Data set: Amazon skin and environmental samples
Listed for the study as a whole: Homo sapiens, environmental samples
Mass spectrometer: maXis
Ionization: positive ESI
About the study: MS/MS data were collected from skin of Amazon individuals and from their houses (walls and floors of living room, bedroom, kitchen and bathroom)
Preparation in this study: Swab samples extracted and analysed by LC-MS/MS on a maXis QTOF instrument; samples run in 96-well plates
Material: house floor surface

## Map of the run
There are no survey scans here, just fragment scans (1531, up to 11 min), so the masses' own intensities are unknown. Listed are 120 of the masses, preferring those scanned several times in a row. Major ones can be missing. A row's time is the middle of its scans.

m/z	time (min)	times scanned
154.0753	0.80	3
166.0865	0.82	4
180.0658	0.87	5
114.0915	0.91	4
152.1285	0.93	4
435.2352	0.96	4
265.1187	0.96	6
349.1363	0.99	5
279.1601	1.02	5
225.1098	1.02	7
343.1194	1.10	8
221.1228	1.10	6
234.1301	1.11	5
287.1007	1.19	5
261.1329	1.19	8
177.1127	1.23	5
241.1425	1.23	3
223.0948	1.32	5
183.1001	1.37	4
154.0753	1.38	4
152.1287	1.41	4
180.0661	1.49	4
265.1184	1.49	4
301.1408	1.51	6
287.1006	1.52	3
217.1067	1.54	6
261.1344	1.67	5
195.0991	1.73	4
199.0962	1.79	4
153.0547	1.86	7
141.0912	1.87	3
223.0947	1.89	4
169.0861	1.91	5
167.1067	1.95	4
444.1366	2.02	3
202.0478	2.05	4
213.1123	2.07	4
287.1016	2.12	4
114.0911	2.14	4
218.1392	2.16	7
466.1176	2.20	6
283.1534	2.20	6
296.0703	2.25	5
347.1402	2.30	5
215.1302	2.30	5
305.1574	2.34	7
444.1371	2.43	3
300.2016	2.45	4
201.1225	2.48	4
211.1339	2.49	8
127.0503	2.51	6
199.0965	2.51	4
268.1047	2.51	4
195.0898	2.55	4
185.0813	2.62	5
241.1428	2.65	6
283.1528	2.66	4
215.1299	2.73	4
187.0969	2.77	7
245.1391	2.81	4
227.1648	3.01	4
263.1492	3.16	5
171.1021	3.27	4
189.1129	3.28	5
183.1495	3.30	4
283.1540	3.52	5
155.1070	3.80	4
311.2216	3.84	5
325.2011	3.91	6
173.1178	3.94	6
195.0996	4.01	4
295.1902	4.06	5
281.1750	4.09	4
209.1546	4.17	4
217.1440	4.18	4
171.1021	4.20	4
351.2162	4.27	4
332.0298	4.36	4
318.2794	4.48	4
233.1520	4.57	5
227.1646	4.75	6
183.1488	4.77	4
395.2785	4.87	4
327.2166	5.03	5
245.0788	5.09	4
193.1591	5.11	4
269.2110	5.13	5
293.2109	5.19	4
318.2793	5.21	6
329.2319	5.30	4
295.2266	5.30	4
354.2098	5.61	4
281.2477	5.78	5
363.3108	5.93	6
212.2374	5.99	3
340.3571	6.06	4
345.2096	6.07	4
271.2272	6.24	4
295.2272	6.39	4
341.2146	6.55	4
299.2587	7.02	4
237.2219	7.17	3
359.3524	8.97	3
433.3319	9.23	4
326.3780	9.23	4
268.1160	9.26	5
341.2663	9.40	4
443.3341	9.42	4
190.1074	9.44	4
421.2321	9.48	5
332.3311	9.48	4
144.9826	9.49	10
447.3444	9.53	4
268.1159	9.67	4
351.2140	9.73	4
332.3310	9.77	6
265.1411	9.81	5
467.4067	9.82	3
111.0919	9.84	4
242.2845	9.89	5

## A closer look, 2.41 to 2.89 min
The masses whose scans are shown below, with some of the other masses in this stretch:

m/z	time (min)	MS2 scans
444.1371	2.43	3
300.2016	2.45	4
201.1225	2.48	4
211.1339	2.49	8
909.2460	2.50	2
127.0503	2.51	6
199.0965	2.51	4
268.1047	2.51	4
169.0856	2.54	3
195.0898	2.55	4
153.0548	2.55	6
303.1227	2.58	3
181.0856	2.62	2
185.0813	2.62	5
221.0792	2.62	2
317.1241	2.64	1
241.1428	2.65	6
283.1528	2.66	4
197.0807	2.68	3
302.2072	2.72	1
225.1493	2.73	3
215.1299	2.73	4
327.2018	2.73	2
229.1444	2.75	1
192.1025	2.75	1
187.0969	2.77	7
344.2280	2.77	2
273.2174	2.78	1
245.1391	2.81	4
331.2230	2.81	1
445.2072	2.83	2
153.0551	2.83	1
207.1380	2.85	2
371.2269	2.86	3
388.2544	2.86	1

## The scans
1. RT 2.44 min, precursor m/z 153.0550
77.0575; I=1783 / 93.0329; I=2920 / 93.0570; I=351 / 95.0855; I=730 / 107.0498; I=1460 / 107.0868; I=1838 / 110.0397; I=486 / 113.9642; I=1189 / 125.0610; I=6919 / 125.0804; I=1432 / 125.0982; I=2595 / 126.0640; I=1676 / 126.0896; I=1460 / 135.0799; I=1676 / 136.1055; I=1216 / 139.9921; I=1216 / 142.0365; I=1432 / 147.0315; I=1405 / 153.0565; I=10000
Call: Precursor loses CO to 125.0610, CH2O2 to 107.0498, C2H4O2 to 93.0329. Fragments with one fitting formula: 107.0498 C7H7O+.

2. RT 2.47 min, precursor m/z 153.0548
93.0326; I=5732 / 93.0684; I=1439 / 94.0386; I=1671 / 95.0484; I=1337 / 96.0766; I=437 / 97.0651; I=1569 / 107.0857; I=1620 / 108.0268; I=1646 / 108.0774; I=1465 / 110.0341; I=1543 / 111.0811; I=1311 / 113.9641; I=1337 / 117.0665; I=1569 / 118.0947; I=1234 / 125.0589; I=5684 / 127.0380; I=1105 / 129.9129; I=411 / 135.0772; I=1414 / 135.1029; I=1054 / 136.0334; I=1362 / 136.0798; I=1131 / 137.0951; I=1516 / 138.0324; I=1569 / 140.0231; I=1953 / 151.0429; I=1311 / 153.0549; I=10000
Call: C8H9O3+; most likely C8H8O3 as [M+H]+. No structure assigned.

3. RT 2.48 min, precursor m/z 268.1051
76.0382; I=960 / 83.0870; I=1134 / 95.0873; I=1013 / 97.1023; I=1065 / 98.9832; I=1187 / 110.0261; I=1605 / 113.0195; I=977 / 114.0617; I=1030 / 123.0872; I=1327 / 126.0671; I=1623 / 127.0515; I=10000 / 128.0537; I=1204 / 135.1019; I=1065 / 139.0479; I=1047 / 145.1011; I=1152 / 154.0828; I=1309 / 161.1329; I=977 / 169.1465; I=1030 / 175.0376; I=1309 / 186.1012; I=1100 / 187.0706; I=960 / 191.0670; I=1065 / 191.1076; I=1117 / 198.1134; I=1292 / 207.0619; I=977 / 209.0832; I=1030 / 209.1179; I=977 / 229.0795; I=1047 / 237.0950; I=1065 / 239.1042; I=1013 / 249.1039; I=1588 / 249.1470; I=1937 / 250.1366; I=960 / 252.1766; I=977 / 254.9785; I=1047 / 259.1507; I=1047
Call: Ion formula probably C10H14N5O4+. A better scan would help confirm this.

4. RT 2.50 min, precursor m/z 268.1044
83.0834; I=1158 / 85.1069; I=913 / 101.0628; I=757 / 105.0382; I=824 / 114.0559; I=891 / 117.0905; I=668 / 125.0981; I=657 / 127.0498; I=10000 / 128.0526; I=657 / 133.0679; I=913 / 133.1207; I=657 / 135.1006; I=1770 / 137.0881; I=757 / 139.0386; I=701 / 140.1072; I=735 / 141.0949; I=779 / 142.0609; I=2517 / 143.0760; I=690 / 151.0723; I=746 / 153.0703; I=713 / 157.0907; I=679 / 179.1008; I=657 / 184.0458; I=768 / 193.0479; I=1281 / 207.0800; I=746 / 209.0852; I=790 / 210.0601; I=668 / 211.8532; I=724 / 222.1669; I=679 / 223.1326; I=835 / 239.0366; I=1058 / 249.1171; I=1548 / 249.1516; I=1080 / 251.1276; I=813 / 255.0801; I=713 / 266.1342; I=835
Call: Tentatively Zidovudine, Cc1cn(C2CC(N=[N+]=[N-])C(CO)O2)c(=O)nc1O (C10H13N5O4, [M+H]+).
Candidates for C10H13N5O4 [M+H]+, with the chance of each:
- Zidovudine, Cc1cn(C2CC(N=[N+]=[N-])C(CO)O2)c(=O)nc1O, p=0.56
- Cc1cn(C2CCC(CO)(N=[N+]=[N-])O2)c(=O)[nH]c1=O, p=0.03
- Cc1cn(C2OC(CO)CC2N=[N+]=[N-])c(=O)[nH]c1=O, p=0.03
- other, p=0.38
Peaks:
- 114.0559 = C5H8NO2+
- 127.0498 = C5H7N2O2+
- 139.0386 = C7H7O3+
- 140.1072 = C8H14NO+
- 142.0609 = C5H8N3O2+
- 151.0723 = C4H11N2O4+
- 184.0458 = C5H6N5O3+
- 193.0479 = C8H7N3O3+•

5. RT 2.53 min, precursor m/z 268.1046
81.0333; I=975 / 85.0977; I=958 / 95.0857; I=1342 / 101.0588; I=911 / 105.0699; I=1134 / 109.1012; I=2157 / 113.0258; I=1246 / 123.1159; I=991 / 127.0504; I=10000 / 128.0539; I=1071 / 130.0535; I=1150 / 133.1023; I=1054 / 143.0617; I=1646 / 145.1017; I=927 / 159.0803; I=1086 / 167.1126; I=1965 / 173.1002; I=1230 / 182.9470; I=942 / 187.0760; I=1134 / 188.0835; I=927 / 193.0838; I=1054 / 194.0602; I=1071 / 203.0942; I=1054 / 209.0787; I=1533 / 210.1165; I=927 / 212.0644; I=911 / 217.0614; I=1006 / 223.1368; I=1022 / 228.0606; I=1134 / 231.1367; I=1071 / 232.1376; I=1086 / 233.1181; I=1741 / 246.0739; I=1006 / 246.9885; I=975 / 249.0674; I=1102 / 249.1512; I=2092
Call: Tentatively Zidovudine, Cc1cn(C2CC(N=[N+]=[N-])C(CO)O2)c(=O)nc1O (C10H13N5O4, [M+H]+).

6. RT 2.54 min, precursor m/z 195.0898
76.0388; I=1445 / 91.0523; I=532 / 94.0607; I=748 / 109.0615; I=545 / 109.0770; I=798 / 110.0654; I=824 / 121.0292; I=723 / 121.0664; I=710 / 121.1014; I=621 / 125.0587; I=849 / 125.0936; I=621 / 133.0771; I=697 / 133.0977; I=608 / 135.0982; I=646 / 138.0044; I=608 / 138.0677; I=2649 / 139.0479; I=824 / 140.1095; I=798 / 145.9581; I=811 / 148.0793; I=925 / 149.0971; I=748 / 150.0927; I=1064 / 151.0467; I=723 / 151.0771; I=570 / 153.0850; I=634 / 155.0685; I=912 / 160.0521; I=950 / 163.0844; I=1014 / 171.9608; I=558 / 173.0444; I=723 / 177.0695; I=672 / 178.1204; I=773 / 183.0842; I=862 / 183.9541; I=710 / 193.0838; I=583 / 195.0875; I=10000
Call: Precursor loses H2O + NH3 to 160.0521. Fragments with one fitting formula: 149.0971 C10H13O+, 121.1014 C9H13+, 109.0770 C6H9N2+, 76.0388 C2H6NO2+.

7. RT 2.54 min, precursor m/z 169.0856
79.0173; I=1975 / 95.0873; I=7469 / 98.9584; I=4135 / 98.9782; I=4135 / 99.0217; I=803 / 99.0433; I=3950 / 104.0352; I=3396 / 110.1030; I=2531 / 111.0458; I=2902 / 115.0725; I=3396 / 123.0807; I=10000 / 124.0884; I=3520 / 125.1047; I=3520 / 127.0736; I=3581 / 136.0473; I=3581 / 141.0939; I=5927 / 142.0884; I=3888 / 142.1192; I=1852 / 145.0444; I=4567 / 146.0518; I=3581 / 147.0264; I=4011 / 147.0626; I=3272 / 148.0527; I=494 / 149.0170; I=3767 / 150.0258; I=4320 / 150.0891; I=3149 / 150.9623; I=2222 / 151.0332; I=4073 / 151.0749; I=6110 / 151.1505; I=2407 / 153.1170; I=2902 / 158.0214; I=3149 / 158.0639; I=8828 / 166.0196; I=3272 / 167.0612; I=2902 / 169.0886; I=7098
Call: Precursor loses H2O to 151.0749, CH2O2 to 123.0807. Fragments with one fitting formula: 123.0807 C8H11O+, 79.0173 C5H3O+.

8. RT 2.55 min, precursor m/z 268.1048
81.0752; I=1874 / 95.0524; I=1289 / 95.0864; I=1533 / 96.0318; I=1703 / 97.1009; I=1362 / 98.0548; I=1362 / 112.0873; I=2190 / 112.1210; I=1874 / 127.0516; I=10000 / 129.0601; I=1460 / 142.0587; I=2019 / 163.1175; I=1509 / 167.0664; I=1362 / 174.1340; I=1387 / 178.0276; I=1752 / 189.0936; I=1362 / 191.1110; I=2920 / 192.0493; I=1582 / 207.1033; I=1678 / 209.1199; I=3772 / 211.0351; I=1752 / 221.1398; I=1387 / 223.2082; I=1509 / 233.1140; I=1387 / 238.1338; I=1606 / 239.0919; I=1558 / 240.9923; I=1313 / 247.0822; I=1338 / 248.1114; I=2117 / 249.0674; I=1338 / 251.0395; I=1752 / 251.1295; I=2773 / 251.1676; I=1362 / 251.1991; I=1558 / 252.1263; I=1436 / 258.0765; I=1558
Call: Ion formula probably C10H14N5O4+. Much of the strong signal is not assigned to this ion.

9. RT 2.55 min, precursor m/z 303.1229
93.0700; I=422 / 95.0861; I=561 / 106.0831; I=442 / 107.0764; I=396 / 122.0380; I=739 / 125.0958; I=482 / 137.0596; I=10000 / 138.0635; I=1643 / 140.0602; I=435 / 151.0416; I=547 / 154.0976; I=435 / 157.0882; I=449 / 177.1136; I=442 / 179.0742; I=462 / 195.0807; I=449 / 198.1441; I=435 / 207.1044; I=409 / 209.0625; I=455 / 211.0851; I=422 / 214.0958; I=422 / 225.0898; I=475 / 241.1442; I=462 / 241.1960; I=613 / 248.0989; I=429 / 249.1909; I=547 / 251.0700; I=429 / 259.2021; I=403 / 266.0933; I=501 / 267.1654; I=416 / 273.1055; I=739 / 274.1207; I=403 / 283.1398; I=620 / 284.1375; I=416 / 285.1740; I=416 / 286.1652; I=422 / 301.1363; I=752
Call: C17H19O5+; most likely C17H18O5 as [M+H]+. No structure assigned.
Peaks:
- 93.0700 = C7H9+
- 95.0861 = C7H11+
- 125.0958 = C8H13O+
- 137.0596 = C8H9O2+
- 195.0807 = C14H11O+
- 225.0898 = C15H13O2+
- 251.0700 = C16H11O3+

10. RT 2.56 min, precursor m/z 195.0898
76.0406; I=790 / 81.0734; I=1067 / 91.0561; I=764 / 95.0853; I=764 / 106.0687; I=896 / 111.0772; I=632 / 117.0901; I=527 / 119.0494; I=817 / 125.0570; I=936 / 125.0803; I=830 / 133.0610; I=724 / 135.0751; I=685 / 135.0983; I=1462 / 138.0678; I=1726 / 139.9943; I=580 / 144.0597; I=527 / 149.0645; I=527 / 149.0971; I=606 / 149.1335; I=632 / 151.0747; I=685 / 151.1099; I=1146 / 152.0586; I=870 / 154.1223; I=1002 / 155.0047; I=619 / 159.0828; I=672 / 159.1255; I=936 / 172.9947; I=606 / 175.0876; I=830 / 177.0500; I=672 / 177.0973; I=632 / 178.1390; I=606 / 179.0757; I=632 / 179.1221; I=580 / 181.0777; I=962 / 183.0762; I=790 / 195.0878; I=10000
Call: Fragments with one fitting formula: 149.0971 C10H13O+.

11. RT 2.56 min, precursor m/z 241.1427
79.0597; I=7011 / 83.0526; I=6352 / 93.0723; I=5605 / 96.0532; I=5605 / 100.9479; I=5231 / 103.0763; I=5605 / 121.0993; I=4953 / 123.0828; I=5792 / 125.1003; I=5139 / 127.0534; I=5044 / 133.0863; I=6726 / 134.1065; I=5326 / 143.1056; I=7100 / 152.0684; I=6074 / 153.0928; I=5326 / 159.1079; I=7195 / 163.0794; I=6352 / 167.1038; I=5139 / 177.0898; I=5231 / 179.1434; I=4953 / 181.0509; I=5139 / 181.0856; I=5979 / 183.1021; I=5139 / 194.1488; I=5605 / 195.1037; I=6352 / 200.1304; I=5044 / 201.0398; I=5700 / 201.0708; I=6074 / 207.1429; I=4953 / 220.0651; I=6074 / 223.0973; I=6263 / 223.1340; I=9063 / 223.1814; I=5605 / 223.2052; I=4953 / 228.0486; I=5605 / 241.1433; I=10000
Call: Ion formula probably C13H21O4+. A better scan would help confirm this. Much of the strong signal is not assigned to this ion.

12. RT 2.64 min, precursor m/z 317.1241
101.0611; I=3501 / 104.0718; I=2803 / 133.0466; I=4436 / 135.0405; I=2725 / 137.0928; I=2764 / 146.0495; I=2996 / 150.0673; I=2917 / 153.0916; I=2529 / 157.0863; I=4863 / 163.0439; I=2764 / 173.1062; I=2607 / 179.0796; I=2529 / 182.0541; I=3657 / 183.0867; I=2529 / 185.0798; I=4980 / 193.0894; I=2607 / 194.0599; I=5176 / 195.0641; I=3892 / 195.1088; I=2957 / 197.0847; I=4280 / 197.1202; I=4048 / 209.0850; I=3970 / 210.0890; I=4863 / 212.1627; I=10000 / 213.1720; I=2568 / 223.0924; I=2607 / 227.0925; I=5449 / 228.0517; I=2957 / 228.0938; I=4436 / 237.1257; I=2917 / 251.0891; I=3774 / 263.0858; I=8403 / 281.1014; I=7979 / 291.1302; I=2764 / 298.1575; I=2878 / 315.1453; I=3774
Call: Precursor loses 2 H2O to 281.1014. Fragments with one fitting formula: 157.0863 C8H13O3+.

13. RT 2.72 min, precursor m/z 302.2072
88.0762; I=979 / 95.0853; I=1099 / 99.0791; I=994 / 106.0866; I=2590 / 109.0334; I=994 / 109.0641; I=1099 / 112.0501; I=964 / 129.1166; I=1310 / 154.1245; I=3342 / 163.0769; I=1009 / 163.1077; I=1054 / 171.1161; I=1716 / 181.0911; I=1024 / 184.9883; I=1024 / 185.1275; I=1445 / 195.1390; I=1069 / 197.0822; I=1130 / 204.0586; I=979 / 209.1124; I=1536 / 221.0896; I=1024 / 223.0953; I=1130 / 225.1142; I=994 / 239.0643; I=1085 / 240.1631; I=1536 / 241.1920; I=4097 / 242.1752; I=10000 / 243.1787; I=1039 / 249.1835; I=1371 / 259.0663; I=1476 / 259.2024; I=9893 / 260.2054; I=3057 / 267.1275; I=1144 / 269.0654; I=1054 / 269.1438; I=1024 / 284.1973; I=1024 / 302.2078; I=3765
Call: Precursor loses H2O to 284.1973. Candidate ion formulas, none certain: C14H28N3O4+, score 0.80. If right, neutral C14H27N3O4, [M+H]+. Assuming C14H28N3O4+: fragments: 284.1973 C14H26N3O3+, 259.2024 C13H27N2O3+, 242.1752 C13H24NO3+, 241.1920 C13H25N2O2+, 195.1390 C12H19O2+, 185.1275 C9H17N2O2+, 171.1161 C13H15+, 163.1077 C6H15N2O3+, 112.0501 C4H6N3O+, 109.0641 C7H9O+, 106.0866 C4H12NO2+, 95.0853 C7H11+, 88.0762 C4H10NO+.

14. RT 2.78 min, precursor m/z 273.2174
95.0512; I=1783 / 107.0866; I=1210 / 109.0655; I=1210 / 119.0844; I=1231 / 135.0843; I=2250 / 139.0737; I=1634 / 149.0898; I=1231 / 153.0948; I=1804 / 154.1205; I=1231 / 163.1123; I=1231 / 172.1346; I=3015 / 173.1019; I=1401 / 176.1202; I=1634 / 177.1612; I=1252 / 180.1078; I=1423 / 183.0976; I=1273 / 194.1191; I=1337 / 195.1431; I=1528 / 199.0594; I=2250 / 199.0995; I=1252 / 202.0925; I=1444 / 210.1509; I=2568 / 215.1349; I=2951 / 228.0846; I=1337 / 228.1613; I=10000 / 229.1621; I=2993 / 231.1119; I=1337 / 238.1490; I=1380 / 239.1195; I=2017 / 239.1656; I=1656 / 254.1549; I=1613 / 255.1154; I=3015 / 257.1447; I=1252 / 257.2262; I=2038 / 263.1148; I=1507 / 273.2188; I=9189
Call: Unassigned.

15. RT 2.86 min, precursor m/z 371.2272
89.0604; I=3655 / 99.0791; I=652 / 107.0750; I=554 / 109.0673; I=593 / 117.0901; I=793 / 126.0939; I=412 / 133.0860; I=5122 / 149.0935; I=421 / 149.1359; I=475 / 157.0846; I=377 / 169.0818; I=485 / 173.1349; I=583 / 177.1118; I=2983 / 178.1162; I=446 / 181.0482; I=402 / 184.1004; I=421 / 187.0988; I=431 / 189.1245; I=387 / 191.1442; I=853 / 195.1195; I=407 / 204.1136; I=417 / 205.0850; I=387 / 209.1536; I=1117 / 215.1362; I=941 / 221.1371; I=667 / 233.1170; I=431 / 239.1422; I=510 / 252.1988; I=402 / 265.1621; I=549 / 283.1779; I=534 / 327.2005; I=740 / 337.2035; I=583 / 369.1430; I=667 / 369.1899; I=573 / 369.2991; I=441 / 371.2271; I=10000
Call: Composition C16H35O9+; not identified further.
Peaks:
- 89.0604 = C4H9O2+
- 117.0901 = C6H13O2+
- 133.0860 = C6H13O3+
- 177.1118 = C8H17O4+
- 191.1442 = C13H19O+
- 209.1536 = C13H21O2+
- 221.1371 = C10H21O5+
- 327.2005 = C14H31O8+
- 371.2271 = C16H35O9+ (precursor)

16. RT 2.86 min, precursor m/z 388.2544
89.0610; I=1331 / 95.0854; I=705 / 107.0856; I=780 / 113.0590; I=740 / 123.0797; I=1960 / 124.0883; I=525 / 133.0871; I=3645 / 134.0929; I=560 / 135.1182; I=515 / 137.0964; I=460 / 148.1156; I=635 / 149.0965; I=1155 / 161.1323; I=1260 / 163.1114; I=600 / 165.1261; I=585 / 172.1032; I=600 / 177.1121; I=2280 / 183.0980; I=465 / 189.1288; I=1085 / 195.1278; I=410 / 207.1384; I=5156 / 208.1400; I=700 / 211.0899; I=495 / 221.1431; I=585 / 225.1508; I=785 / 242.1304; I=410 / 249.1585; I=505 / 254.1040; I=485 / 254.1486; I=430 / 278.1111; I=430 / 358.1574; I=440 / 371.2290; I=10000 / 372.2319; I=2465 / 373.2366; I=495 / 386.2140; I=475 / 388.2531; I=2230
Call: [M+NH4]+ of C16H34O9, probably Octaethylene glycol, OCCOCCOCCOCCOCCOCCOCCOCCO. Likely class: Organooxygen compounds.
Candidates for C16H34O9 [M+NH4]+, with the chance of each:
- Octaethylene glycol, OCCOCCOCCOCCOCCOCCOCCOCCO, p=0.81
- other, p=0.19
Peaks:
- 95.0854 = C7H11+
- 107.0856 = C8H11+
- 113.0590 = C6H9O2+
- 123.0797 = C8H11O+
- 137.0964 = C9H13O+
- 149.0965 = C10H13O+
- 161.1323 = C12H17+
- 163.1114 = C11H15O+
- 177.1121 = C8H17O4+ (*CCOCCOCCOCCO)
- 207.1384 = C13H19O2+
- 371.2290 = C16H35O9+
- 388.2531 = C16H38NO9+ (precursor)

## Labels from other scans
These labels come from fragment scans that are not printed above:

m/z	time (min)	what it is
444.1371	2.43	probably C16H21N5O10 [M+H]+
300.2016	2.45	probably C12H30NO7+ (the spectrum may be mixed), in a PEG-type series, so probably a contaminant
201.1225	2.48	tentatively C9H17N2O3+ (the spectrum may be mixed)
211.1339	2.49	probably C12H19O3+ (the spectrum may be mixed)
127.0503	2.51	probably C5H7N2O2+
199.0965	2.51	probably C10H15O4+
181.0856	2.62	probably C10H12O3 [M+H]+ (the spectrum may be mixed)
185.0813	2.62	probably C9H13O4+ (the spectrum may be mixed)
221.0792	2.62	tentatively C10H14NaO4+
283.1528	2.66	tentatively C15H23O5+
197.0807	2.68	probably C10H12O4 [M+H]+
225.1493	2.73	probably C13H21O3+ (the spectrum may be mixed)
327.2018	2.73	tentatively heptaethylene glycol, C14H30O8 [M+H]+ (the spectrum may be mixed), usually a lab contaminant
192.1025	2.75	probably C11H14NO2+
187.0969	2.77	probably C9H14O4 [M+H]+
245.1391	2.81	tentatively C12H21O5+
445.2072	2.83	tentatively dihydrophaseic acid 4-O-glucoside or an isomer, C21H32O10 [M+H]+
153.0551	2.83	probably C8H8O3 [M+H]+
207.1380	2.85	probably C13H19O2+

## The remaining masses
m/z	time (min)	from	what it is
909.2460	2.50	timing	probably [2M+Na]+ of the molecule that gives 444.1371 (C16H21N5O10)
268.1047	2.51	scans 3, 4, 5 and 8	tentatively Zidovudine, C10H13N5O4 [M+H]+
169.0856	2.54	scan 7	unlabelled
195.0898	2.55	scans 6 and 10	unlabelled
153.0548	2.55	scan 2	probably C8H8O3 [M+H]+
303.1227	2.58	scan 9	probably C17H18O5 [M+H]+
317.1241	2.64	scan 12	unlabelled
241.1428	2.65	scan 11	tentatively C13H21O4+ (the spectrum may be mixed)
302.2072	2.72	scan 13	unlabelled
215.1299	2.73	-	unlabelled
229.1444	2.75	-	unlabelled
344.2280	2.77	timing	probably [M+NH4]+ of the molecule that gives 327.2018 (tentatively heptaethylene glycol), usually a lab contaminant
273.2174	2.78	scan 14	unlabelled
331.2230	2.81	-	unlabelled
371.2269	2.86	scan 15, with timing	probably [M+H]+ of the molecule that gives 388.2544 (likely Octaethylene glycol), usually a lab contaminant
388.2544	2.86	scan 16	likely Octaethylene glycol, C16H34O9 [M+NH4]+, usually a lab contaminant

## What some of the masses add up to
- At 2.43 min, 2 masses probably come from one molecule, C16H21N5O10: 444.1371 [M+H]+ and 909.2460 [2M+Na]+.
- At 2.73 min, 2 masses probably come from one molecule, tentatively heptaethylene glycol (C14H30O8), usually a lab contaminant: 327.2018 [M+H]+ and 344.2280 [M+NH4]+.
- At 2.86 min, 2 masses probably come from one molecule, likely Octaethylene glycol (C16H34O9), usually a lab contaminant: 388.2544 [M+NH4]+ and 371.2269 [M+H]+.